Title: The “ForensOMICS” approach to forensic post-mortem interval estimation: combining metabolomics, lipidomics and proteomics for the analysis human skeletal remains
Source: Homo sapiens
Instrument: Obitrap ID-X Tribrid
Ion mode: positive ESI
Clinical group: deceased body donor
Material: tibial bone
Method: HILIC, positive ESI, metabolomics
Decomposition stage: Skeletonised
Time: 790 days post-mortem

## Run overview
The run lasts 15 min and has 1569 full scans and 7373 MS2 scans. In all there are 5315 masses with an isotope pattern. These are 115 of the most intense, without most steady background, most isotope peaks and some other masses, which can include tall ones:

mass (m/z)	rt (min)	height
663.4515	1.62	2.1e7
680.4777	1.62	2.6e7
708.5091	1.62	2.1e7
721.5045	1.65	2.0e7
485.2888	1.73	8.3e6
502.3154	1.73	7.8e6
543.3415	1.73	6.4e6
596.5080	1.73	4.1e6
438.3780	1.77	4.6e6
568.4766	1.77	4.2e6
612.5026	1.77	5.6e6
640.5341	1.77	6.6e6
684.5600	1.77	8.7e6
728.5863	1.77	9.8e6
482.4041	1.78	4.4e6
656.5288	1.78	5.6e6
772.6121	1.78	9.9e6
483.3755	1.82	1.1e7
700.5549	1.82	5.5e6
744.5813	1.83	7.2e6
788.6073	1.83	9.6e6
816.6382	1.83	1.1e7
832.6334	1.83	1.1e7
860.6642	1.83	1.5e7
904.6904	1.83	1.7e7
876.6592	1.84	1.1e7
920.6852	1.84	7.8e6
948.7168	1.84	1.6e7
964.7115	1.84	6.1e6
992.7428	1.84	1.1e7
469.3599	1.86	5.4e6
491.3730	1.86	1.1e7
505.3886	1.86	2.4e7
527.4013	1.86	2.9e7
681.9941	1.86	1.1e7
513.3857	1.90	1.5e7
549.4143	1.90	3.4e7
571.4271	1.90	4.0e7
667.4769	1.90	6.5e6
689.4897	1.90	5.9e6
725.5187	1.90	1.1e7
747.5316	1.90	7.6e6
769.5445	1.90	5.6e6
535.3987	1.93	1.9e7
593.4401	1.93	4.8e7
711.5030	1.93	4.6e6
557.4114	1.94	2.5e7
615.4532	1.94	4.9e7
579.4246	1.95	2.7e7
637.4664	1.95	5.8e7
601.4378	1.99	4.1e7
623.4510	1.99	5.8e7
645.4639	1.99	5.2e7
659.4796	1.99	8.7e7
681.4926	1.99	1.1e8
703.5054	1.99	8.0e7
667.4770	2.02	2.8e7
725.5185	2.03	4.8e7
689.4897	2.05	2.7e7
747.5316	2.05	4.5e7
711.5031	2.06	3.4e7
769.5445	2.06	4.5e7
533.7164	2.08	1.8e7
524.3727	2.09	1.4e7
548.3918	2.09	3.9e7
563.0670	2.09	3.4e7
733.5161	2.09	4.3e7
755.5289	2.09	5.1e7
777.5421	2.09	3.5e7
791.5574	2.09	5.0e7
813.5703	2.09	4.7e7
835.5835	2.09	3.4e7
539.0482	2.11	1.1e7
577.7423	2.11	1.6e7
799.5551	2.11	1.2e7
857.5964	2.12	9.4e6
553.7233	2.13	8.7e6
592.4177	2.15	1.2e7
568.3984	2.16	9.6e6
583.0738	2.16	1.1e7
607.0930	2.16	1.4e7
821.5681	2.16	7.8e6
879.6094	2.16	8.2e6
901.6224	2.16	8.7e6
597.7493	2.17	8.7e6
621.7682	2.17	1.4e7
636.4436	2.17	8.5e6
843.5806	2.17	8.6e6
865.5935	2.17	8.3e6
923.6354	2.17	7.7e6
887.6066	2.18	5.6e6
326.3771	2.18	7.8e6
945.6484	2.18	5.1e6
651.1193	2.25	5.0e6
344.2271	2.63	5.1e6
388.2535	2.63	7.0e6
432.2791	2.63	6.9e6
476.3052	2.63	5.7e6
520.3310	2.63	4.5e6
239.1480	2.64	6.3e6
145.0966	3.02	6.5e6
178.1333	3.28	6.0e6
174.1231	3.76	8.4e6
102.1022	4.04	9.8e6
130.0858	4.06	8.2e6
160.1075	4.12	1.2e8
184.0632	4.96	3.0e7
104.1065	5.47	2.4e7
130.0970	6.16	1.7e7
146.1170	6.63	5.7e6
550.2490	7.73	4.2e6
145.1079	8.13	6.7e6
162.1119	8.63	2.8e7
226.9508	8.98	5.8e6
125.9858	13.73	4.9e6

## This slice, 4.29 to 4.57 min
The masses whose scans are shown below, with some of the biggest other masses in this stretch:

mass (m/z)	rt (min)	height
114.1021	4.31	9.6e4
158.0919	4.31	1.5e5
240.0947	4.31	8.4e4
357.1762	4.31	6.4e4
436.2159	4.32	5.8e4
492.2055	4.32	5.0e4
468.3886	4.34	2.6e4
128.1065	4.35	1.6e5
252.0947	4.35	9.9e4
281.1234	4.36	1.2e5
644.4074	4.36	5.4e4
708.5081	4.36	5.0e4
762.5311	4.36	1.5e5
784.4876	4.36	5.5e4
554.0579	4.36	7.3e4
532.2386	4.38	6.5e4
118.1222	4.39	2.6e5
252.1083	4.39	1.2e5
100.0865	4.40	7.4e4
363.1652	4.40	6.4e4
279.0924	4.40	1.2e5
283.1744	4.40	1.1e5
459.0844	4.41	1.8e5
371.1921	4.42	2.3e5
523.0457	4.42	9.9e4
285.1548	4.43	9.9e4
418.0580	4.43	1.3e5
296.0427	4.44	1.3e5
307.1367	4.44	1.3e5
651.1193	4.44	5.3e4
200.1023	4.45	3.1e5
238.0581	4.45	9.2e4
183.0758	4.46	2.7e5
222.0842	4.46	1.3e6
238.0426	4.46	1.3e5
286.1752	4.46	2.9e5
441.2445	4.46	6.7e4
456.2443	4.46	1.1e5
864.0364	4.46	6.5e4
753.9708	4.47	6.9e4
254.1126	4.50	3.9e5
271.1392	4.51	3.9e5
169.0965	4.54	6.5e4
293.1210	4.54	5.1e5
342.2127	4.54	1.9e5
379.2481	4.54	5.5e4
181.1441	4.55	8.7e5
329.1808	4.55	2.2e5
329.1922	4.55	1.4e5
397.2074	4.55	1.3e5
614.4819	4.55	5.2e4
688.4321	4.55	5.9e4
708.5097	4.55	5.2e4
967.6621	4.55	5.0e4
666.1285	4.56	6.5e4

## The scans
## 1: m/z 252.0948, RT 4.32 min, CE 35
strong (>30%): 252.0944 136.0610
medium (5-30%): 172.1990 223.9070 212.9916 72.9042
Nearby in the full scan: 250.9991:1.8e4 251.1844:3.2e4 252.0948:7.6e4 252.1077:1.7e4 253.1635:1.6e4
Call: Best ion formula, uncertain: C9H15N3NaO4+. Another ion of the same compound would help confirm this.

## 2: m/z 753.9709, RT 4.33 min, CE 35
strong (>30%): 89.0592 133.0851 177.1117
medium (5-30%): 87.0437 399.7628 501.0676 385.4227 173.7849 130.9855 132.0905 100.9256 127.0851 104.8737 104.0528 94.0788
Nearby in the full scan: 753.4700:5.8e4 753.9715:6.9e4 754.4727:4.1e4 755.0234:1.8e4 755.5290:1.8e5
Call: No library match. No formula scored well. The spectrum may be mixed.

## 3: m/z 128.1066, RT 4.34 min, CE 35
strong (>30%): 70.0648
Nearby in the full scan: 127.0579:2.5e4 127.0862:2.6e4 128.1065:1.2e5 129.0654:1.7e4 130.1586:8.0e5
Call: Ion C7H14NO+, likely [M+H]+ of C7H13NO; structure open. A better scan would help confirm this. Confidence 0.70.
Assigned peaks:
70.0648 C4H8N+

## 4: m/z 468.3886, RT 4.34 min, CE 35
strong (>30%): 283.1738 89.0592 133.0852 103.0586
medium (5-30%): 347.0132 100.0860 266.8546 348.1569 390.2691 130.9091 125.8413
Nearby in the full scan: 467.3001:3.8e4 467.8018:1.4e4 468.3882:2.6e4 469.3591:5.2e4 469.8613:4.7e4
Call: Ion C24H54NO7+, likely [M+NH4]+ of C24H50O7; structure open. Confidence 0.72. Class: Organooxygen compounds. A better scan would help confirm this.
Candidates for C24H50O7 [M+NH4]+, with the chance of each:
Hexaethylene glycol monododecyl ether, CCCCCCCCCCCCOCCOCCOCCOCCOCCOCCO (10%)
CCCCCCCCCCC(C)OCCOCCOCCOCCOCCOCCO (in silico) (7%)
CC(C)CC(C)CC(CC(C)C)OCCOCCOCCOCCOCCOCCO (3%)
other (80%)
Assigned peaks:
283.1738 C12H27O7+

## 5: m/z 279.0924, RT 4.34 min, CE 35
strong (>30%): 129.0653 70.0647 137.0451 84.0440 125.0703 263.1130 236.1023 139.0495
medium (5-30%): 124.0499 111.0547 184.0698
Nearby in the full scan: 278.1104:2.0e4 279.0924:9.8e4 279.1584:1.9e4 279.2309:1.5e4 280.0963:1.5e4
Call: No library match. No formula scored well.

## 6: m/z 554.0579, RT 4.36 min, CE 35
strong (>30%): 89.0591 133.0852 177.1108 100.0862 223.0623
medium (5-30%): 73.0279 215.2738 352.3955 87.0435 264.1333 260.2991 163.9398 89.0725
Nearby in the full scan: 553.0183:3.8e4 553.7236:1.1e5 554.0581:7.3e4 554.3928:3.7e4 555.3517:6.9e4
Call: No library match. No formula scored well. The spectrum may be mixed.

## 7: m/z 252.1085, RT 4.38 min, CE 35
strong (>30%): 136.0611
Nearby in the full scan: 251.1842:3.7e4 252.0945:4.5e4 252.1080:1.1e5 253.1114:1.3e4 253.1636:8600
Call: [M+H]+ of C10H13N5O3; best candidate, uncertain: Deoxyadenosine, Nc1ncnc2c1ncn2C1CC(O)C(CO)O1. Confidence 0.52.
Candidates for C10H13N5O3 [M+H]+, with the chance of each:
Deoxyadenosine, Nc1ncnc2c1ncn2C1CC(O)C(CO)O1 (52%)
cordycepin, Nc1ncnc2c1ncn2C1OC(CO)CC1O (5%)
Oxetanocin A, Nc1ncnc2c1ncn2C1OC(CO)C1CO (5%)
other (38%)
Assigned peaks:
136.0611 C5H6N5+

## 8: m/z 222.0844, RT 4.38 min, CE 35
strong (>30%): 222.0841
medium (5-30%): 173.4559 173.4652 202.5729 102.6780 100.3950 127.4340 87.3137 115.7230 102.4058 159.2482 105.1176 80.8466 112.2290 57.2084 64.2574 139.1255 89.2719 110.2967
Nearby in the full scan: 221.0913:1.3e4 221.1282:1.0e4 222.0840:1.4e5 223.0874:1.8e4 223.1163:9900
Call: Ion formula C8H13N3NaO3+; adduct and structure open. Another ion of the same compound would help confirm this.

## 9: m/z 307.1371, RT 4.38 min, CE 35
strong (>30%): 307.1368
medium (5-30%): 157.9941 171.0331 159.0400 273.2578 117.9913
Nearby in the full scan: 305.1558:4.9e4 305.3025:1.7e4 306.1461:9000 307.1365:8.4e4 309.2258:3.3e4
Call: Best ion formula, uncertain: C12H20N4NaO4+. A better scan would help confirm this.

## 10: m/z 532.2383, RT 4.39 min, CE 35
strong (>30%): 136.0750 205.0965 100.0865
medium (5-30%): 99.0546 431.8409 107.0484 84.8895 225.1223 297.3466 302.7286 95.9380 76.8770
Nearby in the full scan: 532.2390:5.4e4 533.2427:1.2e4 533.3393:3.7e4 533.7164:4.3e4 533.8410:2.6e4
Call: Ion C25H34N5O8+, likely [M+H]+ of C25H33N5O8; structure open. Confidence 0.89. Class: Polypeptides. A better scan would help confirm this.
Candidates for C25H33N5O8 [M+H]+, with the chance of each:
C=C(NC(=O)C(CC(C)C)NC(=O)C1CCC(=O)N1)C(=O)NC(Cc1ccc(O)cc1)C(=O)NCC(=O)O (in silico) (8%)
C=C(NC(=O)C(NC(=O)C1CCC(=O)N1)C(C)CC)C(=O)NC(Cc1ccc(O)cc1)C(=O)NCC(=O)O (in silico) (7%)
other (85%)
Assigned peaks:
225.1223 C11H17N2O3+
205.0965 C11H13N2O2+
136.0750 C8H10NO+
107.0484 C7H7O+
100.0865 C4H10N3+
99.0546 C4H7N2O+

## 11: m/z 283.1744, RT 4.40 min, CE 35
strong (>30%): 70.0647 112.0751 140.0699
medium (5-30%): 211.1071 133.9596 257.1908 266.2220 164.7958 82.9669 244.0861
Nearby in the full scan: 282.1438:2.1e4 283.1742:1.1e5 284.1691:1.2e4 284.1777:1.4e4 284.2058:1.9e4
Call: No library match. No formula scored well.

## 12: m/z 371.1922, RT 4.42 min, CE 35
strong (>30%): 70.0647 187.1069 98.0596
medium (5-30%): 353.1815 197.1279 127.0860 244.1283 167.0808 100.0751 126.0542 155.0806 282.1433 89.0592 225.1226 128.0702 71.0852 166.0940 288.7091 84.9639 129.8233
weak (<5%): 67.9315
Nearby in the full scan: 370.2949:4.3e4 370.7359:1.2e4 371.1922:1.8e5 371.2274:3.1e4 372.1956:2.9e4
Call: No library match. No formula scored well. Precursor loses H2O to 353.1815.

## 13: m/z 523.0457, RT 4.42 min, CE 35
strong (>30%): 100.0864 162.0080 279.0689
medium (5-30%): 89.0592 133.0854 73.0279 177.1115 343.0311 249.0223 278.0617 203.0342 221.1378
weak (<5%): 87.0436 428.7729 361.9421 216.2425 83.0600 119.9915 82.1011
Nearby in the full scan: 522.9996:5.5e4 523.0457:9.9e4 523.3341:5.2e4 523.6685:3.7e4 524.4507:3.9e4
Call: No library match. Formula candidates: C12H21N4O15P2+, score 0.62. The first would be C12H20N4O15P2 as [M+H]+. Under C12H21N4O15P2+: fragment formulas: 278.0617 C6H17NO9P+, 177.1115 C8H17O4+, 133.0854 C6H13O3+, 100.0864 C4H10N3+, 89.0592 C4H9O2+, 87.0436 C4H7O2+, 73.0279 C3H5O2+. The spectrum may be mixed.

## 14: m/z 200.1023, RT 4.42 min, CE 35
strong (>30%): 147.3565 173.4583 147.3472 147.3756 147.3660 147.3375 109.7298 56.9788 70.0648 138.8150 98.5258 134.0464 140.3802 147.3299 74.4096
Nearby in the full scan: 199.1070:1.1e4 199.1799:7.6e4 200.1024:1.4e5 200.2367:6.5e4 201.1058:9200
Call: Appears at about the same time as scan 8, and the two masses fit one molecule, C8H13N3O3, as [M+Na]+ there and [M+H]+ here. The ion is then C8H14N3O3+.

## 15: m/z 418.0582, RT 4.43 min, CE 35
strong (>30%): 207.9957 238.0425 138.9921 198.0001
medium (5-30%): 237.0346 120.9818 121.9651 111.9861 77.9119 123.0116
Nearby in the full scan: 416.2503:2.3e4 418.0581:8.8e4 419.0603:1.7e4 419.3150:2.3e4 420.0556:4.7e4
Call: Reads as metal adduct ion. Confidence 0.74.

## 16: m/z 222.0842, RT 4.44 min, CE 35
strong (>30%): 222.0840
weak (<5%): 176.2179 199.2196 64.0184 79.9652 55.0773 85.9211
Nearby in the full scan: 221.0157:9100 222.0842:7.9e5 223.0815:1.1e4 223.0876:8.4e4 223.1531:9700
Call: Ion formula C8H13N3NaO3+; adduct and structure open. Another ion of the same compound would help confirm this.

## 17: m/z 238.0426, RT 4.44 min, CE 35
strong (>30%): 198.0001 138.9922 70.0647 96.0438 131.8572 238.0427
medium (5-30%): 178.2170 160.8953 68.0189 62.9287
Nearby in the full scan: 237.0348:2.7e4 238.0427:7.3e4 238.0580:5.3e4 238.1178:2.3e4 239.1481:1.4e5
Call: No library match. No formula scored well. The spectrum may be mixed.

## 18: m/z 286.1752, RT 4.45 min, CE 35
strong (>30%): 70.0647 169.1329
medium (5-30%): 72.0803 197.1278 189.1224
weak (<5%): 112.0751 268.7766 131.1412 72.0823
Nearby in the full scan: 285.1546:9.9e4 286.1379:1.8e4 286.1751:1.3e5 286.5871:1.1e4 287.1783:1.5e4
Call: Tentatively Pro-Val-Ala, CC(NC(=O)C(NC(=O)C1CCCN1)C(C)C)C(=O)O or a related isomer (C13H23N3O4, [M+H]+). Confidence 0.69. Class: Carboxylic acids and derivatives.
Assigned peaks:
197.1278 C10H17N2O2+
189.1224 C8H17N2O3+
169.1329 C9H17N2O+
72.0803 C4H10N+
70.0647 C4H8N+

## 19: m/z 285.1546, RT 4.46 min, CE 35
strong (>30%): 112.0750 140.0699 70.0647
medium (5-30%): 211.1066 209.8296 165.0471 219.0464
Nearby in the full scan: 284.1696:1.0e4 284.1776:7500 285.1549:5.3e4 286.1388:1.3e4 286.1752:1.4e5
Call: Ion C12H21N4O4+, likely [M+H]+ of C12H20N4O4; structure open. Confidence 1.00.
Candidates for C12H20N4O4 [M+H]+, with the chance of each:
CC(=O)N1CCCC1C(=O)NC(C)C(=O)NCC(N)=O (in silico) (23%)
other (77%)
Assigned peaks:
211.1066 C10H15N2O3+
140.0699 C7H10NO2+
112.0750 C6H10NO+
70.0647 C4H8N+

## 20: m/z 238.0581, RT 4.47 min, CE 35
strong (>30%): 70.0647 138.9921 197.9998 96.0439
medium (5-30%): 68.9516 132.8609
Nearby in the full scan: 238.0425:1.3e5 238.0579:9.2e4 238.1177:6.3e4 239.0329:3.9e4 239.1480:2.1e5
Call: Appears at about the same time as scan 8, and together they fit one molecule, C8H13N3O3, as [M+Na]+ there and [M+K]+ here. So this ion is probably C8H13KN3O3+.

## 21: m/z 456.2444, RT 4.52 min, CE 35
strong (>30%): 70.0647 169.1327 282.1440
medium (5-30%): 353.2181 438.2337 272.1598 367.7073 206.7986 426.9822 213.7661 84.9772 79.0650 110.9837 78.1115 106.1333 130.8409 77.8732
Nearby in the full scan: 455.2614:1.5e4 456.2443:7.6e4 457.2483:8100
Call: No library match. No formula scored well. Precursor loses H2O to 438.2337.

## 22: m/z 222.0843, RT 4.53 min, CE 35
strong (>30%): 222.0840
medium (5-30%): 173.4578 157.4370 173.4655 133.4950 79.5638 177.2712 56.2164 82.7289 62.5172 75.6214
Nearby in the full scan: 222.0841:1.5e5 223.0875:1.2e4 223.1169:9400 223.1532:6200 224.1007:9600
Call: Ion formula C8H13N3NaO3+; adduct and structure open. Another ion of the same compound would help confirm this.

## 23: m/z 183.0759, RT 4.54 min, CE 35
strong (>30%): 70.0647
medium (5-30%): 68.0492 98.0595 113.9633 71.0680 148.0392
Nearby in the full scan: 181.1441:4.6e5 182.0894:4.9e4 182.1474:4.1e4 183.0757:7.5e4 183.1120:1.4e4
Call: Ion formula C8H11N2O3+; adduct and structure open. Confidence 0.98.
Assigned peaks:
148.0392 C8H6NO2+
98.0595 C5H8NO+
70.0647 C4H8N+
68.0492 C4H6N+

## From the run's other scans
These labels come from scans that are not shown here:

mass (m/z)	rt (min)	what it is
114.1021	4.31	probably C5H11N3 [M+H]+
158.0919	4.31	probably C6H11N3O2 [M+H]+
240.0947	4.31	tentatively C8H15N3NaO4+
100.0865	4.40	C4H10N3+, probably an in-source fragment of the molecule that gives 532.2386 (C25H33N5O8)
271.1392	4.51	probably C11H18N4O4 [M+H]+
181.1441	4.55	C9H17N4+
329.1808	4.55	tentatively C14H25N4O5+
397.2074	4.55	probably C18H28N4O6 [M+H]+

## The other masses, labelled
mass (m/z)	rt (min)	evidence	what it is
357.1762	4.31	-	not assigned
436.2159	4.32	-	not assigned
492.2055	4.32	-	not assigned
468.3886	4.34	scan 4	probably C24H50O7 [M+NH4]+
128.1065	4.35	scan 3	probably C7H13NO [M+H]+
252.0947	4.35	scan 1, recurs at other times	tentatively C9H15N3NaO4+ (perhaps background, or a peak's tail)
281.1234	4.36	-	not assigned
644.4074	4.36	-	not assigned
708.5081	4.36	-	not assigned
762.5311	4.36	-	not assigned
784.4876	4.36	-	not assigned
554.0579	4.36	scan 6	not assigned
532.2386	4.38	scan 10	probably C25H33N5O8 [M+H]+
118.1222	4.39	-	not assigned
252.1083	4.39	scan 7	tentatively Deoxyadenosine, C10H13N5O3 [M+H]+
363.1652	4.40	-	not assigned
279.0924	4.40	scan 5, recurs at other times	not assigned (perhaps background, or a peak's tail)
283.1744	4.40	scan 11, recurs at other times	not assigned (perhaps background, or a peak's tail)
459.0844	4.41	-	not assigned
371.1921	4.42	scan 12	not assigned
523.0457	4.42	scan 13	not assigned
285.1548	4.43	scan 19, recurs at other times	probably C12H20N4O4 [M+H]+ (perhaps background, or a peak's tail)
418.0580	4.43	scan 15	probably a metal adduct ion
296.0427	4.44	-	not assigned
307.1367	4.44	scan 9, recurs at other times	tentatively C12H20N4NaO4+ (perhaps background, or a peak's tail)
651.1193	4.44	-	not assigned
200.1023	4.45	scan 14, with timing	probably [M+H]+ of the molecule that gives 222.0842 (C8H13N3O3)
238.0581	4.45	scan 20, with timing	probably [M+K]+ of the molecule that gives 222.0842 (C8H13N3O3)
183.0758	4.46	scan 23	C8H11N2O3+
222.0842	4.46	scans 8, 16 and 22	probably C8H13N3NaO3+, which with 200.1023 and 238.0581 fits [M+Na]+ of C8H13N3O3
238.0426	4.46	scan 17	not assigned
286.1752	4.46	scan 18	tentatively Pro-Val-Ala or an isomer, C13H23N3O4 [M+H]+
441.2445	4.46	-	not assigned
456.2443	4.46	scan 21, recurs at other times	not assigned (perhaps background, or a peak's tail)
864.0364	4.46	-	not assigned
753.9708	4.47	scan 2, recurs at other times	not assigned (perhaps background, or a peak's tail)
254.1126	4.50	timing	probably [M+H-NH3]+ of the molecule that gives 271.1392 (C11H18N4O4)
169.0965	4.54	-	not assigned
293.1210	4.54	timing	probably [M+Na]+ of the molecule that gives 271.1392 (C11H18N4O4)
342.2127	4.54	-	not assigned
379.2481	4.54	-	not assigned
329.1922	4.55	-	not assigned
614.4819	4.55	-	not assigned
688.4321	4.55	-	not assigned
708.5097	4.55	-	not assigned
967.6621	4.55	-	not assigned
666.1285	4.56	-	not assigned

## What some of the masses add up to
- At 4.38 min, 2 masses probably come from one molecule, C25H33N5O8: 532.2386 [M+H]+ and 100.0865 fragment.
- At 4.46 min, 3 masses probably come from one molecule, C8H13N3O3: 222.0842 [M+Na]+, 200.1023 [M+H]+ and 238.0581 [M+K]+.
- At 4.51 min, 3 masses probably come from one molecule, C11H18N4O4: 271.1392 [M+H]+, 293.1210 [M+Na]+ and 254.1126 [M+H-NH3]+.